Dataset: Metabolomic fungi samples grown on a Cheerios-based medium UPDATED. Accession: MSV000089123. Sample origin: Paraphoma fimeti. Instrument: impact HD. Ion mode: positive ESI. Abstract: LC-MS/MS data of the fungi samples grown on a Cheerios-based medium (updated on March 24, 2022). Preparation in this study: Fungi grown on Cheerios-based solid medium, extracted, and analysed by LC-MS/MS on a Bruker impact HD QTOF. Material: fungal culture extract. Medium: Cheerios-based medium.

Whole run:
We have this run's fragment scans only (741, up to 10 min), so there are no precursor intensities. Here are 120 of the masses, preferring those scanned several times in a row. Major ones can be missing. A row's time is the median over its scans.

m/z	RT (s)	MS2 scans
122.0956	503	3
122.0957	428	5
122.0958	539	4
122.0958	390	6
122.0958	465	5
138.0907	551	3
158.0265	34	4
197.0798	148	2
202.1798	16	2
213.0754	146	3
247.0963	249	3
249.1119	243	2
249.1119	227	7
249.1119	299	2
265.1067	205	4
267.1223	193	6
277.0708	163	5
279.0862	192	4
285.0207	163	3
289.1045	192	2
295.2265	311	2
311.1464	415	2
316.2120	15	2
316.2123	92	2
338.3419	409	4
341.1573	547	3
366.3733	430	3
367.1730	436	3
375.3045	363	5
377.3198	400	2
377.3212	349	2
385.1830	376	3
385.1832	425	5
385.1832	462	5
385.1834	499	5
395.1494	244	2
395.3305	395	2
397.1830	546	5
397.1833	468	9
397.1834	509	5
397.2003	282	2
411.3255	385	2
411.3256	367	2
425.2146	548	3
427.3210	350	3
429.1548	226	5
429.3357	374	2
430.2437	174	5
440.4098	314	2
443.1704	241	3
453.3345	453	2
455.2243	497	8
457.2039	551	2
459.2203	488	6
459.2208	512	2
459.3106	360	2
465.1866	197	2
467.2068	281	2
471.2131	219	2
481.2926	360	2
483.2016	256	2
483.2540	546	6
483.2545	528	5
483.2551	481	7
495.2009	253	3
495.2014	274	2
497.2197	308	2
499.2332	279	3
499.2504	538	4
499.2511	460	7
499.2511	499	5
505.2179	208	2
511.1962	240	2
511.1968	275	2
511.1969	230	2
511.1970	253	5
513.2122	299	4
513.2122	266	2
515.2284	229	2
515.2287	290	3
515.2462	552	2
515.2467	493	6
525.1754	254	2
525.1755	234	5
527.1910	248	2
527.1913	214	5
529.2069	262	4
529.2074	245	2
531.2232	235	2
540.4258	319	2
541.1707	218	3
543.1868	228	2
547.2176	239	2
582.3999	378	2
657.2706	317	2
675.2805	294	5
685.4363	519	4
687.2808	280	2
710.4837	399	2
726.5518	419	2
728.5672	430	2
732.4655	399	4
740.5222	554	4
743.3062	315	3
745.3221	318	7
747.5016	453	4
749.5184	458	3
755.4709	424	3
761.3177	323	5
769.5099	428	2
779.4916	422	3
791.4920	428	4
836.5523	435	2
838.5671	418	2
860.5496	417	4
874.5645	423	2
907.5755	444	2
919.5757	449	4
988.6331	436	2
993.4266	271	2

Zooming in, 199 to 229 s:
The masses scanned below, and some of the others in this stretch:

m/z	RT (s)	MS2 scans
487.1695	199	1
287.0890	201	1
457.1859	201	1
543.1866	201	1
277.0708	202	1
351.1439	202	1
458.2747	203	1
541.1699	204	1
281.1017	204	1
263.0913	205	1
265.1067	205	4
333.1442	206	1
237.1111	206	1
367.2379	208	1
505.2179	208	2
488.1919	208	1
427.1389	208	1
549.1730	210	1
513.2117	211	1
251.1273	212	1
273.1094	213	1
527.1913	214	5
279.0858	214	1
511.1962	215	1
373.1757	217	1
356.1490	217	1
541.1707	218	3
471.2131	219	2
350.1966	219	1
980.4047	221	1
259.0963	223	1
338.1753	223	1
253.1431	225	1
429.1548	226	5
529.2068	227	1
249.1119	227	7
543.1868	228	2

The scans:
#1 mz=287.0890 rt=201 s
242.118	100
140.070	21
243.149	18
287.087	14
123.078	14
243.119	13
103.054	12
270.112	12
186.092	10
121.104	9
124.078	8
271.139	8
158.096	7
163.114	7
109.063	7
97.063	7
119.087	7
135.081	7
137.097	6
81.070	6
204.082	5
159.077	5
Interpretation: Composition C14H16NaO5+; not identified further. Another ion of the same compound would help confirm this. Much of the strong signal is not assigned to this ion.

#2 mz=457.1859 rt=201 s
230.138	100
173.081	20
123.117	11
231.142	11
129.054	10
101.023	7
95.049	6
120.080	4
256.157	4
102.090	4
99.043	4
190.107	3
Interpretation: Fragments with one fitting formula: 123.117 C9H15+, 101.023 C4H5O3+.

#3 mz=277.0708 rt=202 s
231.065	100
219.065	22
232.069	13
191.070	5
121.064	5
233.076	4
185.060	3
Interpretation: Composition C14H13O6+; not identified further.
Peaks:
m/z 231.065 C13H11O4+ loss of CH2O2
m/z 219.065 C12H11O4+ loss of C2H2O2
m/z 191.070 C11H11O3+ loss of C3H2O3
m/z 121.064 C8H9O+

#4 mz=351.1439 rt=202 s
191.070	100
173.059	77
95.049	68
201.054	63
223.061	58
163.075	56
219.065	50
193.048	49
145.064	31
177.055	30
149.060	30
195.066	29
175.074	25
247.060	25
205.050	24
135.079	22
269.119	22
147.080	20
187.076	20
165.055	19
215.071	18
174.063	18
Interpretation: Ion C18H23O7+, likely [M+H]+ of C18H22O7; structure open.
Peaks:
m/z 247.060 C13H11O5+
m/z 219.065 C12H11O4+
m/z 215.071 C13H11O3+
m/z 205.050 C11H9O4+
m/z 201.054 C12H9O3+
m/z 193.048 C10H9O4+
m/z 191.070 C11H11O3+
m/z 187.076 C12H11O2+
m/z 177.055 C10H9O3+
m/z 175.074 C11H11O2+
m/z 173.059 C11H9O2+
m/z 165.055 C9H9O3+
m/z 163.075 C10H11O2+
m/z 149.060 C9H9O2+
m/z 147.080 C10H11O+
m/z 145.064 C10H9O+
m/z 135.079 C9H11O+
m/z 95.049 C6H7O+

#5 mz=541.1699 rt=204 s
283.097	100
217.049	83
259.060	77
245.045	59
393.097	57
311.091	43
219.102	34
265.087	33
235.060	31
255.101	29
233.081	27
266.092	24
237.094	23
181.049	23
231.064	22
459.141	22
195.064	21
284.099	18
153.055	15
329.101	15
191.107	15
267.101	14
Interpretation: Tentative formulas, best first: C28H29O11+, score 0.50. If right, neutral C28H28O11, [M+H]+. If C28H29O11+: peaks explained: 459.141 C27H23O7+, 393.097 C22H17O7+, 329.101 C18H17O6+, 311.091 C18H15O5+, 283.097 C17H15O4+, 267.101 C17H15O3+, 265.087 C17H13O3+, 259.060 C14H11O5+, 255.101 C16H15O3+, 245.045 C13H9O5+, 235.060 C12H11O5+, 233.081 C13H13O4+, 231.064 C13H11O4+, 219.102 C13H15O3+, 217.049 C12H9O4+, 195.064 C10H11O4+, 191.107 C12H15O2+, 181.049 C9H9O4+, 153.055 C8H9O3+.

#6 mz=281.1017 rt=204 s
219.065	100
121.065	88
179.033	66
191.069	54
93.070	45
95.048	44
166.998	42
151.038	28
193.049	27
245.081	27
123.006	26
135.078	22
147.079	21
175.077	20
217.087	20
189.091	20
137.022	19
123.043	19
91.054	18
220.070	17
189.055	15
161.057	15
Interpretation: Ion formula probably C14H17O6+.
Peaks:
m/z 245.081 C14H13O4+ loss of 2 H2O
m/z 219.065 C12H11O4+ loss of C2H6O2
m/z 193.049 C10H9O4+ loss of C4H8O2
m/z 191.069 C11H11O3+ loss of C3H6O3
m/z 189.091 C12H13O2+ loss of C2H4O4
m/z 189.055 C11H9O3+ loss of C3H8O3
m/z 179.033 C9H7O4+
m/z 151.038 C8H7O3+
m/z 147.079 C10H11O+
m/z 137.022 C7H5O3+
m/z 121.065 C8H9O+
m/z 95.048 C6H7O+
m/z 93.070 C7H9+
m/z 91.054 C7H7+

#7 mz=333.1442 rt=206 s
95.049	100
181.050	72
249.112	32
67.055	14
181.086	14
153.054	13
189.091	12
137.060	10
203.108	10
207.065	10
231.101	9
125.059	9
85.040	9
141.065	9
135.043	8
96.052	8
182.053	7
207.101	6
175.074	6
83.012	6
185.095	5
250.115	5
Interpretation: Fragments with one fitting formula: 85.040 C3H5N2O+, 67.055 C5H7+. Tentative formulas, best first: C17H21N2O5+, score 0.45.

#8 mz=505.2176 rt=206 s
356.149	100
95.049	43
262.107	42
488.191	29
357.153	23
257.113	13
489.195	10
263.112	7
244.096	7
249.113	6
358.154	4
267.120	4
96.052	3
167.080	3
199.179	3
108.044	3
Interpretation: Composition C25H33N2O9+; not identified further.
Peaks:
m/z 488.191 C25H30NO9+ loss of NH3
m/z 356.149 C20H22NO5+
m/z 262.107 C14H16NO4+
m/z 257.113 C11H17N2O5+
m/z 244.096 C14H14NO3+
m/z 95.049 C6H7O+

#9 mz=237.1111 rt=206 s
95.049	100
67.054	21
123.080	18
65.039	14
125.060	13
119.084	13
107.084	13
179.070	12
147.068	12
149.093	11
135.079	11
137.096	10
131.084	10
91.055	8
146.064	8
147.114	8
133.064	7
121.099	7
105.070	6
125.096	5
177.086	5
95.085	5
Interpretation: Ion formula probably C13H17O4+.
Peaks:
m/z 179.070 C10H11O3+ loss of C3H6O
m/z 137.096 C9H13O+
m/z 135.079 C9H11O+
m/z 133.064 C9H9O+
m/z 131.084 C10H11+
m/z 125.096 C8H13O+
m/z 125.060 C7H9O2+
m/z 119.084 C9H11+
m/z 107.084 C8H11+
m/z 105.070 C8H9+
m/z 95.085 C7H11+
m/z 95.049 C6H7O+
m/z 91.055 C7H7+
m/z 67.054 C5H7+
m/z 65.039 C5H5+

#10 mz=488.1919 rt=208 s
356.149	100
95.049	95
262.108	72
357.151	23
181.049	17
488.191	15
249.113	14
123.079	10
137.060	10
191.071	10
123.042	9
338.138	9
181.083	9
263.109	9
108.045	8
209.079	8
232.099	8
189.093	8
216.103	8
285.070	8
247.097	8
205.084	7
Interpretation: Ion formula probably C25H30NO9+. Another ion of the same compound would help confirm this.
Peaks:
m/z 488.191 C25H30NO9+ precursor
m/z 356.149 C20H22NO5+
m/z 338.138 C20H20NO4+
m/z 262.108 C14H16NO4+
m/z 249.113 C17H15NO+•
m/z 247.097 C14H15O4+
m/z 209.079 C11H13O4+
m/z 205.084 C12H13O3+
m/z 181.049 C9H9O4+
m/z 108.045 C6H6NO+
m/z 95.049 C6H7O+

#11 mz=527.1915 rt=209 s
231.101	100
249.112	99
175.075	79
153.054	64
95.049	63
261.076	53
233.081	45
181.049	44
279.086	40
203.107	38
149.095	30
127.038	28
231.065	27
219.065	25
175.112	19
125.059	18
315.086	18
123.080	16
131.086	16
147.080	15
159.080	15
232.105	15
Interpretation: Fragments with one fitting formula: 131.086 C10H11+. Tentative formulas, best first: C28H31O10+, score 0.34.

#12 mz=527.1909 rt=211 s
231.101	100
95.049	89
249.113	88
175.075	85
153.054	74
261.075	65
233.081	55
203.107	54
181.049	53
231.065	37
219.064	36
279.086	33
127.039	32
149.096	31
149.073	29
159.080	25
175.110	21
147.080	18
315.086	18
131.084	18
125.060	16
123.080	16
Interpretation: Tentative formulas, best first: C28H31O10+, score 0.49.

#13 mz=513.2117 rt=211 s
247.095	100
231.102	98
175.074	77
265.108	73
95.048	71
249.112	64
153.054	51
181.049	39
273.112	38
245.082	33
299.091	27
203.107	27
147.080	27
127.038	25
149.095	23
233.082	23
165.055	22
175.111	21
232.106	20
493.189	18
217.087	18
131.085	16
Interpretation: Ion formula probably C28H33O9+.
Peaks:
m/z 299.091 C17H15O5+
m/z 273.112 C16H17O4+
m/z 265.108 C14H17O5+
m/z 249.112 C14H17O4+
m/z 247.095 C14H15O4+
m/z 231.102 C14H15O3+
m/z 203.107 C13H15O2+
m/z 181.049 C9H9O4+
m/z 175.111 C12H15O+
m/z 175.074 C11H11O2+
m/z 165.055 C9H9O3+
m/z 153.054 C8H9O3+
m/z 149.095 C10H13O+
m/z 147.080 C10H11O+
m/z 131.085 C10H11+
m/z 127.038 C6H7O3+
m/z 95.048 C6H7O+

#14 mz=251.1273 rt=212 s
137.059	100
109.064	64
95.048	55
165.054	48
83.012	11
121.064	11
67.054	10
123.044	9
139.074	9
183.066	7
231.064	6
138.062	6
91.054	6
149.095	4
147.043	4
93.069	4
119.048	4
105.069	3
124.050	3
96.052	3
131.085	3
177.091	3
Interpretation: Composition C14H19O4+; not identified further.
Peaks:
m/z 183.066 C9H11O4+ loss of C5H8
m/z 165.054 C9H9O3+ loss of C5H10O
m/z 149.095 C10H13O+
m/z 147.043 C9H7O2+
m/z 139.074 C8H11O2+
m/z 121.064 C8H9O+
m/z 109.064 C7H9O+
m/z 95.048 C6H7O+
m/z 91.054 C7H7+
m/z 83.012 C4H3O2+
m/z 67.054 C5H7+

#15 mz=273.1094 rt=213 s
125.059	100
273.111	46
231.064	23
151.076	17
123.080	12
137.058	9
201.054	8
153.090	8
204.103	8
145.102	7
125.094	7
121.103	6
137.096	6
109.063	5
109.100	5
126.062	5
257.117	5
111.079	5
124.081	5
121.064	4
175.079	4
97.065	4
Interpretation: Ion formula probably C14H18NaO4+.
Peaks:
m/z 273.111 C14H18NaO4+ precursor
m/z 153.090 C9H13O2+
m/z 137.096 C9H13O+
m/z 125.094 C6H14NaO+
m/z 125.059 C7H9O2+
m/z 121.064 C8H9O+
m/z 111.079 C7H11O+
m/z 109.100 C8H13+
m/z 109.063 C5H10NaO+
m/z 97.065 C6H9O+
Possible structures for C14H18O4 [M+Na]+ (probability):
Cinoxate, CCOCCOC(=O)C=Cc1ccc(OC)cc1, p=0.26
none of these, p=0.74

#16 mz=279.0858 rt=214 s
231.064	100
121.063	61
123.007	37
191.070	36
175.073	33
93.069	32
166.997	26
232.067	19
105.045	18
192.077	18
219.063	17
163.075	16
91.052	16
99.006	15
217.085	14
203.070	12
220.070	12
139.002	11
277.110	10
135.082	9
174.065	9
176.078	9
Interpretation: Ion C14H15O6+, likely [M+H]+ of C14H14O6; structure open.
Peaks:
m/z 231.064 C13H11O4+ loss of CH4O2
m/z 219.063 C12H11O4+ loss of C2H4O2
m/z 217.085 C13H13O3+ loss of CH2O3
m/z 203.070 C12H11O3+ loss of C2H4O3
m/z 192.077 C11H12O3+•
m/z 191.070 C11H11O3+ loss of C3H4O3
m/z 175.073 C11H11O2+
m/z 163.075 C10H11O2+
m/z 121.063 C8H9O+
m/z 93.069 C7H9+

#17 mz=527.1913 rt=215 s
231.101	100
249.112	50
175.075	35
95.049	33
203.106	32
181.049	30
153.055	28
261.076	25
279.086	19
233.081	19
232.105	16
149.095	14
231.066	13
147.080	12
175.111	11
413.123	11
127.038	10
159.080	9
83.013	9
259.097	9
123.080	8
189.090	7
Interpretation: Fragments with one fitting formula: 83.013 C4H3O2+. Tentative formulas, best first: C29H27N4O6+, score 0.08.

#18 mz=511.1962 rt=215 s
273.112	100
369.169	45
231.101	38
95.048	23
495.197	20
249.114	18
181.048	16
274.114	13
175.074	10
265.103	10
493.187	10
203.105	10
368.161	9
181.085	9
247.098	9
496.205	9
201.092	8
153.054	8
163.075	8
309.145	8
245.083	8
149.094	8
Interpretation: Ion formula probably C28H31O9+. A better scan would help confirm this.
Peaks:
m/z 493.187 C28H29O8+ loss of H2O
m/z 369.169 C22H25O5+
m/z 273.112 C16H17O4+
m/z 231.101 C14H15O3+
m/z 203.105 C13H15O2+
m/z 181.085 C10H13O3+
m/z 181.048 C9H9O4+
m/z 175.074 C11H11O2+
m/z 163.075 C10H11O2+
m/z 153.054 C8H9O3+
m/z 95.048 C6H7O+
Possible structures for C28H30O9 [M+H]+ (probability):
Physalin B, CC12C(=O)C=CCC1=CCC1C2CCC2(O)C(=O)OC3(C)C4CC5(C)C(COC16OC23C5C6=O)C(=O)O4, p=0.23
CCCCCc1cc2cc(O)cc(Oc3c(O)cc(O)c4c3CC3(CCCC(C)O3)OC4=O)c2c(=O)o1, p=0.03
none of these, p=0.74

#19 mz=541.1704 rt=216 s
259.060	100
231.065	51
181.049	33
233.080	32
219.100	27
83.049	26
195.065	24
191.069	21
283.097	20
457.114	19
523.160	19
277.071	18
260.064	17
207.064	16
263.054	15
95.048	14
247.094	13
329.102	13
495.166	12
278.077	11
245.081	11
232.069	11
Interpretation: Ion formula probably C28H29O11+.
Peaks:
m/z 523.160 C28H27O10+ loss of H2O
m/z 495.166 C27H27O9+ loss of CH2O2
m/z 457.114 C23H21O10+ loss of C5H8O
m/z 329.102 C18H17O6+
m/z 283.097 C17H15O4+
m/z 278.077 C14H14O6+•
m/z 277.071 C14H13O6+
m/z 263.054 C13H11O6+
m/z 259.060 C14H11O5+
m/z 247.094 C14H15O4+
m/z 245.081 C14H13O4+
m/z 233.080 C13H13O4+
m/z 231.065 C13H11O4+
m/z 219.100 C13H15O3+
m/z 207.064 C11H11O4+
m/z 195.065 C10H11O4+
m/z 191.069 C11H11O3+
m/z 181.049 C9H9O4+
m/z 95.048 C6H7O+
m/z 83.049 C5H7O+

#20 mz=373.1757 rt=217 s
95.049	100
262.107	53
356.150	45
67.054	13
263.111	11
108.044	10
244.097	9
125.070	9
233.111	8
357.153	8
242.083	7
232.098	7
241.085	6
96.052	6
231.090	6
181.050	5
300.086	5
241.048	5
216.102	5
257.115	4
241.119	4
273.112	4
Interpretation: Ion formula probably C20H25N2O5+. Another ion of the same compound would help confirm this.
Peaks:
m/z 356.150 C20H22NO5+ loss of NH3
m/z 300.086 C16H14NO5+ loss of C4H11N
m/z 262.107 C14H16NO4+
m/z 257.115 C16H17O3+
m/z 244.097 C14H14NO3+
m/z 241.085 C15H13O3+
m/z 241.048 C14H9O4+
m/z 233.111 C9H17N2O5+
m/z 232.098 C13H14NO3+
m/z 216.102 C13H14NO2+
m/z 181.050 C9H9O4+
m/z 125.070 C6H9N2O+
m/z 108.044 C6H6NO+
m/z 95.049 C6H7O+
m/z 67.054 C5H7+

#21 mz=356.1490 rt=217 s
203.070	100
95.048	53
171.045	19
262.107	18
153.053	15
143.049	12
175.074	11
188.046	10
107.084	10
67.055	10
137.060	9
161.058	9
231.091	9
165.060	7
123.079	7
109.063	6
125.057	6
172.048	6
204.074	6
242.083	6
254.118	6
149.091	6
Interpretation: Ion C20H22NO5+, likely [M+H]+ of C20H21NO5; structure open.
Peaks:
m/z 262.107 C14H16NO4+ loss of C6H6O
m/z 254.118 C16H16NO2+
m/z 203.070 C12H11O3+
m/z 188.046 C11H8O3+•
m/z 175.074 C11H11O2+
m/z 153.053 C8H9O3+
m/z 143.049 C10H7O+
m/z 107.084 C8H11+
m/z 95.048 C6H7O+
m/z 67.055 C5H7+

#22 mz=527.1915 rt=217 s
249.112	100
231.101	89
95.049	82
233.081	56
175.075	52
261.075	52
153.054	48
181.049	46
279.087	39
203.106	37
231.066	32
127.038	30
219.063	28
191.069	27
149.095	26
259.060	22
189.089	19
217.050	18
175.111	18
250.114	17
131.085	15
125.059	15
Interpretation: Fragments with one fitting formula: 131.085 C10H11+. Tentative formulas, best first: C28H31O10+, score 0.40.

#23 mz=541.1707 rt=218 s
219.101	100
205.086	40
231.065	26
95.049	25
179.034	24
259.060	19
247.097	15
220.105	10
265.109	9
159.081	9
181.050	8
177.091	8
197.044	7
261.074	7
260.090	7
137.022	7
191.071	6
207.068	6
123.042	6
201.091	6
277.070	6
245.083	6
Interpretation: Ion formula probably C28H29O11+.
Peaks:
m/z 277.070 C14H13O6+
m/z 261.074 C14H13O5+
m/z 259.060 C14H11O5+
m/z 247.097 C14H15O4+
m/z 231.065 C13H11O4+
m/z 219.101 C13H15O3+
m/z 205.086 C12H13O3+
m/z 201.091 C13H13O2+
m/z 197.044 C9H9O5+
m/z 191.071 C11H11O3+
m/z 181.050 C9H9O4+
m/z 179.034 C9H7O4+
m/z 177.091 C11H13O2+
m/z 159.081 C11H11O+
m/z 137.022 C7H5O3+
m/z 95.049 C6H7O+

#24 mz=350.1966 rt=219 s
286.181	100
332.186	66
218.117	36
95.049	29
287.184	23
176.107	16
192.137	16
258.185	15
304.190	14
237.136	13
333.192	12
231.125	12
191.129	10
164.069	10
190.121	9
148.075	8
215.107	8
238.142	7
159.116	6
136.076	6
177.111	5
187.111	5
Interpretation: Ion C19H28NO5+, likely [M+H]+ of C19H27NO5; structure open.
Peaks:
m/z 332.186 C19H26NO4+ loss of H2O
m/z 304.190 C18H26NO3+ loss of CH2O2
m/z 286.181 C18H24NO2+ loss of CH2O2 + H2O
m/z 258.185 C17H24NO+ loss of C2H4O4
m/z 238.142 C13H20NO3+
m/z 237.136 C13H19NO3+•
m/z 231.125 C14H17NO2+•
m/z 218.117 C13H16NO2+
m/z 215.107 C14H15O2+
m/z 192.137 C12H18NO+
m/z 191.129 C12H17NO+•
m/z 190.121 C12H16NO+
m/z 187.111 C13H15O+
m/z 176.107 C11H14NO+
m/z 164.069 C9H10NO2+
m/z 159.116 C12H15+
m/z 148.075 C9H10NO+
m/z 136.076 C8H10NO+
m/z 95.049 C6H7O+

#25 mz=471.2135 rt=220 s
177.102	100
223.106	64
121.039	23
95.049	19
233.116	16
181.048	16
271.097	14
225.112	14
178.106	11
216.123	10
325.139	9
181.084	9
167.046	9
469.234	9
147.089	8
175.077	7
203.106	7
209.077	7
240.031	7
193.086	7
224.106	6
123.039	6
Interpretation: Tentative formulas, best first: C25H31N2O7+, score 0.19.

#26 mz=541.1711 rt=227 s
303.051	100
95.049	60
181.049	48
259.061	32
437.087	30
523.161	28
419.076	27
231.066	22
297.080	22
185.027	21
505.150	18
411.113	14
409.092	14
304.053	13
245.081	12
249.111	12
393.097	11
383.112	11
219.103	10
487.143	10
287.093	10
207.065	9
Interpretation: Ion formula probably C28H29O11+. A better scan would help confirm this.
Peaks:
m/z 523.161 C28H27O10+ loss of H2O
m/z 505.150 C28H25O9+ loss of 2 H2O
m/z 437.087 C23H17O9+
m/z 409.092 C22H17O8+
m/z 393.097 C22H17O7+
m/z 383.112 C21H19O7+
m/z 303.051 C15H11O7+
m/z 297.080 C10H17O10+
m/z 259.061 C14H11O5+
m/z 249.111 C14H17O4+
m/z 245.081 C14H13O4+
m/z 207.065 C11H11O4+
m/z 181.049 C9H9O4+
m/z 95.049 C6H7O+

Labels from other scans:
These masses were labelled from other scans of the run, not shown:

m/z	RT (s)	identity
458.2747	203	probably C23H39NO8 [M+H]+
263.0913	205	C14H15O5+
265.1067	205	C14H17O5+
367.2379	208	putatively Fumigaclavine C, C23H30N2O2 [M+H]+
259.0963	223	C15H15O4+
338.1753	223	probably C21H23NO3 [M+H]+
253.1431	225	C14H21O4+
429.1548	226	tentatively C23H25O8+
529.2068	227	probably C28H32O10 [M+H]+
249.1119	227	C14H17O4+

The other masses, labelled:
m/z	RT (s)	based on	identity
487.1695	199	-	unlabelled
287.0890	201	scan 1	probably C14H16NaO5+ (the spectrum may be mixed)
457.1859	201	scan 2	unlabelled
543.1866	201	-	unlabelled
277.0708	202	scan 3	C14H13O6+
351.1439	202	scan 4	probably C18H22O7 [M+H]+
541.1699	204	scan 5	unlabelled
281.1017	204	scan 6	tentatively C14H17O6+
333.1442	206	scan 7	unlabelled
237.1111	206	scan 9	tentatively C13H17O4+
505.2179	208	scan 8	C25H33N2O9+
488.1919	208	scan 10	tentatively C25H30NO9+
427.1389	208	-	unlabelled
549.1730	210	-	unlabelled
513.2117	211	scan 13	tentatively C28H33O9+
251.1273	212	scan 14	C14H19O4+
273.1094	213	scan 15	tentatively C14H18NaO4+
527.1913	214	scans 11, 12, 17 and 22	unlabelled
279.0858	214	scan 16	probably C14H14O6 [M+H]+
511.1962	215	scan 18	tentatively C28H31O9+
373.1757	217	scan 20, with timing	probably [M+NH4]+ of the molecule that gives 356.1490 (C20H21NO5)
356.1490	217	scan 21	probably C20H21NO5 [M+H]+
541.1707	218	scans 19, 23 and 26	tentatively C28H29O11+
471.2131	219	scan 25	unlabelled
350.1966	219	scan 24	probably C19H27NO5 [M+H]+
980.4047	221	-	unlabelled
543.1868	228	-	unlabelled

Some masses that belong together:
- At 217 s, 2 masses probably come from one molecule, C20H21NO5: 356.1490 [M+H]+ and 373.1757 [M+NH4]+.